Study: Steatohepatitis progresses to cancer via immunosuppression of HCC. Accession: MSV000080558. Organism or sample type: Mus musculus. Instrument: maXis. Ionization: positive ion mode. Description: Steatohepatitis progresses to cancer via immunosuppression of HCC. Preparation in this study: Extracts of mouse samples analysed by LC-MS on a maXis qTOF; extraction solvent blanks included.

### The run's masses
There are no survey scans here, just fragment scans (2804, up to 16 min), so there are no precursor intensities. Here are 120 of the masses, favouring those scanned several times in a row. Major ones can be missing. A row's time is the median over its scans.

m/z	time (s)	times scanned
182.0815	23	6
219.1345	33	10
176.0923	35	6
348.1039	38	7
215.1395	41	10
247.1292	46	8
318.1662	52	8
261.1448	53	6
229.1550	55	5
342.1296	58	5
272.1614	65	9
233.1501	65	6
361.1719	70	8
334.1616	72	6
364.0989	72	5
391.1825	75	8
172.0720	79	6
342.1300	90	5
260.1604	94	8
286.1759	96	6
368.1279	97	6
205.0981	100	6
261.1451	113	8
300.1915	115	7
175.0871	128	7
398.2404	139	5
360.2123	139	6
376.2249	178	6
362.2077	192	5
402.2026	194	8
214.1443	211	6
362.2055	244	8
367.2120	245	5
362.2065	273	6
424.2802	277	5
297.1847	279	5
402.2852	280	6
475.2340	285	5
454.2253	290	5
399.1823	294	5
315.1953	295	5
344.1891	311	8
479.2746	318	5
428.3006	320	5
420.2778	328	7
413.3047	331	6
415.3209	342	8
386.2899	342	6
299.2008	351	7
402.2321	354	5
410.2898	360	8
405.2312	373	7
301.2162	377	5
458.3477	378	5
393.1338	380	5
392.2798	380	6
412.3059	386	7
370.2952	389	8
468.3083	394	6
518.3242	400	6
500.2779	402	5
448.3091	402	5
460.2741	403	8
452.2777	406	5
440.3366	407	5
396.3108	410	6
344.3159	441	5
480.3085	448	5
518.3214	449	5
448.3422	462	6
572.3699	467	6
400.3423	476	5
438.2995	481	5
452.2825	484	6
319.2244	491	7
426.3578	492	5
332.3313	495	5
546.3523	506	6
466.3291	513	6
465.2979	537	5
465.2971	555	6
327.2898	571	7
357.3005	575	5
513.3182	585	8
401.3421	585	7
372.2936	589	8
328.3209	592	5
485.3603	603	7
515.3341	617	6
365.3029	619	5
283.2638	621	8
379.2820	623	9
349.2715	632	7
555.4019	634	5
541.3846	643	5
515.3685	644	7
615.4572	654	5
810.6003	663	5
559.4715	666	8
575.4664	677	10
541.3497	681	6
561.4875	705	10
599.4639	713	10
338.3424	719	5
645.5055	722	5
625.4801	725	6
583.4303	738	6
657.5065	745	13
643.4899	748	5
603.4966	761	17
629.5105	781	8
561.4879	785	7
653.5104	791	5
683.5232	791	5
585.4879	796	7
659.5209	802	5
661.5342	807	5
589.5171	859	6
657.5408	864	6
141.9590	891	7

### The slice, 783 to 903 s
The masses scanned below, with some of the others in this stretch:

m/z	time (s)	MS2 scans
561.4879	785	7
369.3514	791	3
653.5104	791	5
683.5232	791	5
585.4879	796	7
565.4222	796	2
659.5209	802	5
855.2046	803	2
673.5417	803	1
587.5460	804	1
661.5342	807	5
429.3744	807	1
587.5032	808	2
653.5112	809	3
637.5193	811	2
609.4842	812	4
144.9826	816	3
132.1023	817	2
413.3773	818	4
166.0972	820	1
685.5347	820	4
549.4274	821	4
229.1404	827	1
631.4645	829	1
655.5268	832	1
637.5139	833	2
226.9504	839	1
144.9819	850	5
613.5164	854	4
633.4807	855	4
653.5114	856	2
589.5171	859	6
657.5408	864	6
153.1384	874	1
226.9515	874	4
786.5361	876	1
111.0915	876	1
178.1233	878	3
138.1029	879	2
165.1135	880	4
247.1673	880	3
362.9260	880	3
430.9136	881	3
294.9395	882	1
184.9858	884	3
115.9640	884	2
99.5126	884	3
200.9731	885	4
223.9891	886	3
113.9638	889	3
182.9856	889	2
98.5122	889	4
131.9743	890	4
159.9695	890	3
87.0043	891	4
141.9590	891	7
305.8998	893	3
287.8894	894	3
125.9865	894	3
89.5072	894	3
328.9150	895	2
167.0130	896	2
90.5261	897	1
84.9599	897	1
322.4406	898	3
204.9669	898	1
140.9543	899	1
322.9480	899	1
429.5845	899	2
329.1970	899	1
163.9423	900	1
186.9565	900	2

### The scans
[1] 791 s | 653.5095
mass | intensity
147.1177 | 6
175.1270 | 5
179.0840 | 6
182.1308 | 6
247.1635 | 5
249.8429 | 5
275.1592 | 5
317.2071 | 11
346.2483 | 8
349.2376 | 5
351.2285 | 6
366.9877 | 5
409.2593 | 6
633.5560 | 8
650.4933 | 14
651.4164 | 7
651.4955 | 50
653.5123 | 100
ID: Fragments with one fitting formula: 147.1177 C11H15+. No formula scored well. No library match.

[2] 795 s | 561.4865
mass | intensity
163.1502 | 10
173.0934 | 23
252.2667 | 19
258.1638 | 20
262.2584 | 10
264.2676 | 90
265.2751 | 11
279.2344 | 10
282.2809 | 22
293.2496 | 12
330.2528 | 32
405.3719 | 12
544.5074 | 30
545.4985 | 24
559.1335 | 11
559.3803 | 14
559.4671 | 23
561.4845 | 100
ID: No formula scored well. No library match.

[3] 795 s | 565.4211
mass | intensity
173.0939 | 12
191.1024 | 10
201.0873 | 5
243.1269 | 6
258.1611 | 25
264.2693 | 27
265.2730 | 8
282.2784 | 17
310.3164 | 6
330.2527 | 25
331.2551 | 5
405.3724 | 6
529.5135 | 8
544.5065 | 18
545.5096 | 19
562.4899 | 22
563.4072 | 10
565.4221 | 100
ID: Tentative formulas, best first: C32H57N2O6+ 0.17. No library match.

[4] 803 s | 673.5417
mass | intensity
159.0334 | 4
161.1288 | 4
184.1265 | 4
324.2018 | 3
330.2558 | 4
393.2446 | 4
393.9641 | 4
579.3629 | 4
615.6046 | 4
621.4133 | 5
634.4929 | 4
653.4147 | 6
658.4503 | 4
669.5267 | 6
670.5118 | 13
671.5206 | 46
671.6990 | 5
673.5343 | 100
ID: Fragments with one fitting formula: 161.1288 C7H17N2O2+. No formula scored well. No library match.

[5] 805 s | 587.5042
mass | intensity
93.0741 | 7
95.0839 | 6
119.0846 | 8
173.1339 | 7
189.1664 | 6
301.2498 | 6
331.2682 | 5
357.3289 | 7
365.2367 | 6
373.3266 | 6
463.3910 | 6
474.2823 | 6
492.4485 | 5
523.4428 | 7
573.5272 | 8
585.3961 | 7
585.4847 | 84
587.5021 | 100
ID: Tentative composition C38H67O4+. This scan alone may not settle the call.

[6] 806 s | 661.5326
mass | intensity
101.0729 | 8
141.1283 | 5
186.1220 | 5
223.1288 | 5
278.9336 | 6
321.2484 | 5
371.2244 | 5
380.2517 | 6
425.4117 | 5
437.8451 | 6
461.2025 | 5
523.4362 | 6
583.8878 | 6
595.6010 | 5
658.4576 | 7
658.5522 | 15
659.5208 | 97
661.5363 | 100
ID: Likely inorganic or metal-containing ion. This scan alone may not settle the call.

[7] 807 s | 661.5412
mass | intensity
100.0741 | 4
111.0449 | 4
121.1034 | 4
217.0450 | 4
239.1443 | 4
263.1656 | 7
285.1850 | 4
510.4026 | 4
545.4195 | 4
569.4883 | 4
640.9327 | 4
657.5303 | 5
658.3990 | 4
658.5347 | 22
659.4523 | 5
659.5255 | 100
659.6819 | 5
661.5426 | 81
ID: Tentative composition C41H73O6+.

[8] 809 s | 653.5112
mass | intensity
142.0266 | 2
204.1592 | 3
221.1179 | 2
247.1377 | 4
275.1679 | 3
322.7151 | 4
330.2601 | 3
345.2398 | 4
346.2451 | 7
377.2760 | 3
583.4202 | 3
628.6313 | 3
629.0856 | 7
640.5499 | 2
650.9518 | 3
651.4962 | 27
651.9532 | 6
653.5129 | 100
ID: Tentative composition C40H70NaO5+. This ion alone may not settle the call.

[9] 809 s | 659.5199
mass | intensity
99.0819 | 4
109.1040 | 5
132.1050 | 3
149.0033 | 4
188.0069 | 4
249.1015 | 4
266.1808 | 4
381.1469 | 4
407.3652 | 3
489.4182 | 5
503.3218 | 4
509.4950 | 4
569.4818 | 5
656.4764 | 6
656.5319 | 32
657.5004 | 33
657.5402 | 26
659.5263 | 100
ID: Tentative composition C39H72NaO6+. This ion alone may not settle the call.

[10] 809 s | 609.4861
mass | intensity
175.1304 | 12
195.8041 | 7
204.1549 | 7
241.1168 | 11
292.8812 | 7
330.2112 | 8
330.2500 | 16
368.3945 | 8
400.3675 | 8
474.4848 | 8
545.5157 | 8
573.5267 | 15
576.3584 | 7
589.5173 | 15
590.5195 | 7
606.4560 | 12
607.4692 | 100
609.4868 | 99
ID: Tentative composition C40H65O4+. This scan alone may not settle the call.

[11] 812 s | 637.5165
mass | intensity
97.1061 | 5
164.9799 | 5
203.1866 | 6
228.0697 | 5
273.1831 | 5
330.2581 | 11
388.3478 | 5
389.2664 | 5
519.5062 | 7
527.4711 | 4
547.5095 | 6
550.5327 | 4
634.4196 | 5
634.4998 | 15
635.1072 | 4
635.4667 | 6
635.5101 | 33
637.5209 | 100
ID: Tentative composition C40H70NaO4+. This ion alone may not settle the call.

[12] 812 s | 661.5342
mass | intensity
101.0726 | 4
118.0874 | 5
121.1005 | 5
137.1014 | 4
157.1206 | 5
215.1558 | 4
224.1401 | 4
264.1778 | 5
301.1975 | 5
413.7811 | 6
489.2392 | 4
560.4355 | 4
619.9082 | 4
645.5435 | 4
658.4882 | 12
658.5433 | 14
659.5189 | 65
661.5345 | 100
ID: Likely inorganic or metal-containing ion. This scan alone may not settle the call.

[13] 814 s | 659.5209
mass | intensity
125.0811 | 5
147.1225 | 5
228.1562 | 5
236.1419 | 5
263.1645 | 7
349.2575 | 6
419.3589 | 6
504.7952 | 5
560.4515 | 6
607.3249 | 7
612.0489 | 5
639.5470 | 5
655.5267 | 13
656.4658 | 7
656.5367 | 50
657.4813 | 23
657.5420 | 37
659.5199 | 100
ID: Tentative composition C39H72NaO6+. This ion alone may not settle the call. Much of the strong signal is not assigned to this ion.

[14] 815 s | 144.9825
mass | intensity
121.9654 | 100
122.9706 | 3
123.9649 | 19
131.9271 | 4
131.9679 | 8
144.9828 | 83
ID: Likely inorganic or metal-containing ion.

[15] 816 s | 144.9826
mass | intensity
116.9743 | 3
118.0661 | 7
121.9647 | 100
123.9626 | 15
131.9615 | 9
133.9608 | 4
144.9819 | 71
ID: Likely inorganic or metal-containing ion.

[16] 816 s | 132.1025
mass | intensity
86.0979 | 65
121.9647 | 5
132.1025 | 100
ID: Tentative composition C6H14NO2+. This scan alone may not settle the call.

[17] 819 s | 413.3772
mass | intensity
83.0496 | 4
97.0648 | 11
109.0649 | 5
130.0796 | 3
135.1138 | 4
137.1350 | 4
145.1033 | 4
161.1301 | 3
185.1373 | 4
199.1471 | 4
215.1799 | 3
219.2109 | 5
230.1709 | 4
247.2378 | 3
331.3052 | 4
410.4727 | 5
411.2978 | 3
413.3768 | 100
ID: Ion formula C29H49O+; adduct and structure open.

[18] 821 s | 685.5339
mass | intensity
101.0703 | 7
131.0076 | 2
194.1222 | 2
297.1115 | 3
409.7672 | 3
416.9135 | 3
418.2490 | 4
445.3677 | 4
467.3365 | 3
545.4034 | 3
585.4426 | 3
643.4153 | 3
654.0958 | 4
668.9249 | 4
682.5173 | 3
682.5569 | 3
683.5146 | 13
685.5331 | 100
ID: Fragments with one fitting formula: 101.0703 C4H9N2O+. No formula scored well. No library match.

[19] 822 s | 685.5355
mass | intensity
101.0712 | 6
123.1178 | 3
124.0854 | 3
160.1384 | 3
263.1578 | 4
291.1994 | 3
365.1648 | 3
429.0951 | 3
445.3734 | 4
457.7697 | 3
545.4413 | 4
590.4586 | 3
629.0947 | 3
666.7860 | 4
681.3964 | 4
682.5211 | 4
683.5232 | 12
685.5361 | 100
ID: Fragments with one fitting formula: 101.0712 C4H9N2O+. No formula scored well. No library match.

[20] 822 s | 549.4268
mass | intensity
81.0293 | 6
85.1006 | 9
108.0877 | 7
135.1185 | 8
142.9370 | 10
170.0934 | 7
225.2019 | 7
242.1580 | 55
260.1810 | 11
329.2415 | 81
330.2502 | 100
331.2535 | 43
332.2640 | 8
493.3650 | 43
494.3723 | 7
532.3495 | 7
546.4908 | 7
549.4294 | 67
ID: Neutral losses: C4H8 to 493.3650. Fragments with one fitting formula: 85.1006 C6H13+. No formula scored well. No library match.

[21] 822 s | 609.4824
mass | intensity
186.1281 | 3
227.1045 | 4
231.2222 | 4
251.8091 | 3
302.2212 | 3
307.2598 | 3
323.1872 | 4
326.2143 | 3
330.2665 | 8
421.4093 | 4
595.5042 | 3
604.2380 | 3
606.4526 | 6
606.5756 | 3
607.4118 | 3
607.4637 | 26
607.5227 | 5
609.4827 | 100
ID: Tentative composition C38H66NaO4+. This ion alone may not settle the call.

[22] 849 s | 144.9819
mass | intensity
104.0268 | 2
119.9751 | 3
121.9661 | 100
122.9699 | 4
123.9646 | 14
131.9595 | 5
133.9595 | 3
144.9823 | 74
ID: Likely inorganic or metal-containing ion.

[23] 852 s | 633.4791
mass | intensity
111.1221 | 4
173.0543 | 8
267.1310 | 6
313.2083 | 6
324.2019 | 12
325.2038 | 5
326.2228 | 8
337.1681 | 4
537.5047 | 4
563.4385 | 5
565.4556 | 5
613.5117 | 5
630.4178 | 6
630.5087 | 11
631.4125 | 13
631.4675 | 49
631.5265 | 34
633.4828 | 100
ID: No formula scored well. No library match.

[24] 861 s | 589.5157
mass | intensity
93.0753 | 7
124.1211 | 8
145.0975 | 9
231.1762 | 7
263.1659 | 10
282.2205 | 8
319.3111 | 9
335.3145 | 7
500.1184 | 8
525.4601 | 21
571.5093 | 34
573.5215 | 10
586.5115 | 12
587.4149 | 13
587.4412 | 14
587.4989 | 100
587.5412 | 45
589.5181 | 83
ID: Tentative composition C38H69O4+. This scan alone may not settle the call.

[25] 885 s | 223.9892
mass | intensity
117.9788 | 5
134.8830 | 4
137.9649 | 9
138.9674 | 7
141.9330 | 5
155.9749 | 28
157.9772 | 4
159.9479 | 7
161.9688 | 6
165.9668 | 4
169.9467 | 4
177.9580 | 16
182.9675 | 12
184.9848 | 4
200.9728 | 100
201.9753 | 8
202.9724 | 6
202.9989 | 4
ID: Likely inorganic or metal-containing ion.

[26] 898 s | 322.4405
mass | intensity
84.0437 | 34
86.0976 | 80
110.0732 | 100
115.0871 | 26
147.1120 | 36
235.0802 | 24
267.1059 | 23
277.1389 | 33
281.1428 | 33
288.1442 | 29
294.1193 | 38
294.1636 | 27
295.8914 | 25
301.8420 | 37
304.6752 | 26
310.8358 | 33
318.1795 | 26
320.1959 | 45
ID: Fragments with one fitting formula: 115.0871 C5H11N2O+, 84.0437 C4H6NO+. Often a marker: 84.0437 (glutamate or glutamine fragment); isomers are possible. No formula scored well. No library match.

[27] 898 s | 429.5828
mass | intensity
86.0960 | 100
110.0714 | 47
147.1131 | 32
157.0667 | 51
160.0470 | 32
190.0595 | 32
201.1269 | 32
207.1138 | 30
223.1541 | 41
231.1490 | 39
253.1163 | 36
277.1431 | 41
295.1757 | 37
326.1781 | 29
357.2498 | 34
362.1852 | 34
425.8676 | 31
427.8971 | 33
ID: Fragments with one fitting formula: 147.1131 C6H15N2O2+, 110.0714 C5H8N3+, 86.0960 C5H12N+. Often a marker: 110.0714 (histidine immonium), 86.0960 (leucine or isoleucine immonium); isomers are possible. No formula scored well. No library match.

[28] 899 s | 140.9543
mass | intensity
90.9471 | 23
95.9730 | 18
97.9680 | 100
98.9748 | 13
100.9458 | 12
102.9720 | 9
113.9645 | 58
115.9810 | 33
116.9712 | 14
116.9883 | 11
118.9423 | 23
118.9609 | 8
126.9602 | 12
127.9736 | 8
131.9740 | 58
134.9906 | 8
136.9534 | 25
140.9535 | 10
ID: Likely inorganic or metal-containing ion.

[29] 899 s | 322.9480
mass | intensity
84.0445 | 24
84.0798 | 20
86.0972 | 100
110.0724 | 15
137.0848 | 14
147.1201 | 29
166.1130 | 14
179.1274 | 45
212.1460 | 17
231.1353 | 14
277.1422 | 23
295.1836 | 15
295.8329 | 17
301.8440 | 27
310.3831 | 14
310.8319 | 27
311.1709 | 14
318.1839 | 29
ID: Fragments with one fitting formula: 86.0972 C5H12N+, 84.0445 C4H6NO+. Often a marker: 86.0972 (leucine or isoleucine immonium), 84.0445 (glutamate or glutamine fragment); isomers are possible. No formula scored well. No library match.

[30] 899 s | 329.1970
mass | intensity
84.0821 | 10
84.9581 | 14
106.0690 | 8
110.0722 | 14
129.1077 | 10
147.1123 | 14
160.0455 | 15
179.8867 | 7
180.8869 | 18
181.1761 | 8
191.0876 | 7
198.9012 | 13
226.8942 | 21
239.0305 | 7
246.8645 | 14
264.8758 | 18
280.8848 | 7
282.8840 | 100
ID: Fragments with one fitting formula: 147.1123 C6H15N2O2+. No formula scored well. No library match.

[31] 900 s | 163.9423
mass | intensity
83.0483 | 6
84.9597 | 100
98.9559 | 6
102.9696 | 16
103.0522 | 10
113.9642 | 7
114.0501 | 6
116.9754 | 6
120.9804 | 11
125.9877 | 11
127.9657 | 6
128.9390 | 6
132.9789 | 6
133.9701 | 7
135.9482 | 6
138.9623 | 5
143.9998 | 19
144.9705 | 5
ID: Likely inorganic or metal-containing ion.

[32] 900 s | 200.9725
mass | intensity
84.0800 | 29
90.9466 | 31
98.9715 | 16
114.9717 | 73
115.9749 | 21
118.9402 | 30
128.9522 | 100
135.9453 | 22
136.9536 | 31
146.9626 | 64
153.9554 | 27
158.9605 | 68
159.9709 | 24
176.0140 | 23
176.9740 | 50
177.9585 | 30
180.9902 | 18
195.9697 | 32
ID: Likely inorganic or metal-containing ion.

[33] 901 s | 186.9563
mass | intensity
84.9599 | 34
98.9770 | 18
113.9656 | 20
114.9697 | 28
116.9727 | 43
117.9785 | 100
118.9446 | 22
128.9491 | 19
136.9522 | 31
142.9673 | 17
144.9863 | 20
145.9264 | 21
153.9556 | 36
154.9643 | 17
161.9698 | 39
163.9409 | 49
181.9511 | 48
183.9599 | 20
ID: Likely inorganic or metal-containing ion.

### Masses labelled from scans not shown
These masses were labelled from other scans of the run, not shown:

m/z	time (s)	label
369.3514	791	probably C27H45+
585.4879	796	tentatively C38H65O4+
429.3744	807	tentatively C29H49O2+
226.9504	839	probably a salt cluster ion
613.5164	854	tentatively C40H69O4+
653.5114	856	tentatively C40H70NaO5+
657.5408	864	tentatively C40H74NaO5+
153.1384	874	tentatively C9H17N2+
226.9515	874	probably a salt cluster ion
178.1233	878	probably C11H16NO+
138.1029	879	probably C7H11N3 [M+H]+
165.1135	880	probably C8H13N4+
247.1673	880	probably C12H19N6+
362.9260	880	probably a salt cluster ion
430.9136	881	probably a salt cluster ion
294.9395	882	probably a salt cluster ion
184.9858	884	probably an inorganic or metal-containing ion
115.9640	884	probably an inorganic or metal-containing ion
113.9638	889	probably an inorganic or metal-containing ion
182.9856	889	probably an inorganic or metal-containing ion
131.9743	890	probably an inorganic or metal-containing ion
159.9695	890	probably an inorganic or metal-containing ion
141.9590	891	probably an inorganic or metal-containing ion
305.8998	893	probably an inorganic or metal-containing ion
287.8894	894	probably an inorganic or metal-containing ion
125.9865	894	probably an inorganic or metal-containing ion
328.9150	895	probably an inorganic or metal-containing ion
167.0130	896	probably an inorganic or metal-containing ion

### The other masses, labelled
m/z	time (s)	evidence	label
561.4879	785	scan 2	unlabelled
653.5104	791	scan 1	unlabelled
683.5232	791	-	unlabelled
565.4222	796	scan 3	unlabelled
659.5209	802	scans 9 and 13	tentatively C39H72NaO6+
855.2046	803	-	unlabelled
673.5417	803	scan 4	unlabelled
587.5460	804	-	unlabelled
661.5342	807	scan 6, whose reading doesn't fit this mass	unlabelled
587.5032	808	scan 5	tentatively C38H67O4+
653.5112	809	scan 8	tentatively C40H70NaO5+
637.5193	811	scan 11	tentatively C40H70NaO4+
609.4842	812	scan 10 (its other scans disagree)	tentatively C40H65O4+
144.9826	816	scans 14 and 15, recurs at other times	probably an inorganic or metal-containing ion (perhaps background, or a peak's tail)
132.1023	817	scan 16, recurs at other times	tentatively C6H14NO2+ (perhaps background, or a peak's tail)
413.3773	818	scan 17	probably C29H49O+
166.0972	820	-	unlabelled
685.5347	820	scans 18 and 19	unlabelled
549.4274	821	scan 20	unlabelled
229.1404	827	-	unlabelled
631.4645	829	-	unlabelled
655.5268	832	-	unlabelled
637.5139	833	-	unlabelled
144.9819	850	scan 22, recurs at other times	probably an inorganic or metal-containing ion (perhaps background, or a peak's tail)
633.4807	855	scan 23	unlabelled
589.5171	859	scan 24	tentatively C38H69O4+
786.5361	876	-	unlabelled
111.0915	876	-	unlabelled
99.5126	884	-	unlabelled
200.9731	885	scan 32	probably an inorganic or metal-containing ion
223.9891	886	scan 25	probably an inorganic or metal-containing ion
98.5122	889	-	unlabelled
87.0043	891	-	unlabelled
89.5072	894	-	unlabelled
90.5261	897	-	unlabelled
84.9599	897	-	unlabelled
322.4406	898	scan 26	unlabelled
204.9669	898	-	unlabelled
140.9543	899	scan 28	probably an inorganic or metal-containing ion
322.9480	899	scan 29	unlabelled
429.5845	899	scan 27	unlabelled
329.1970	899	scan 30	unlabelled
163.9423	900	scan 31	probably an inorganic or metal-containing ion
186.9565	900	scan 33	probably an inorganic or metal-containing ion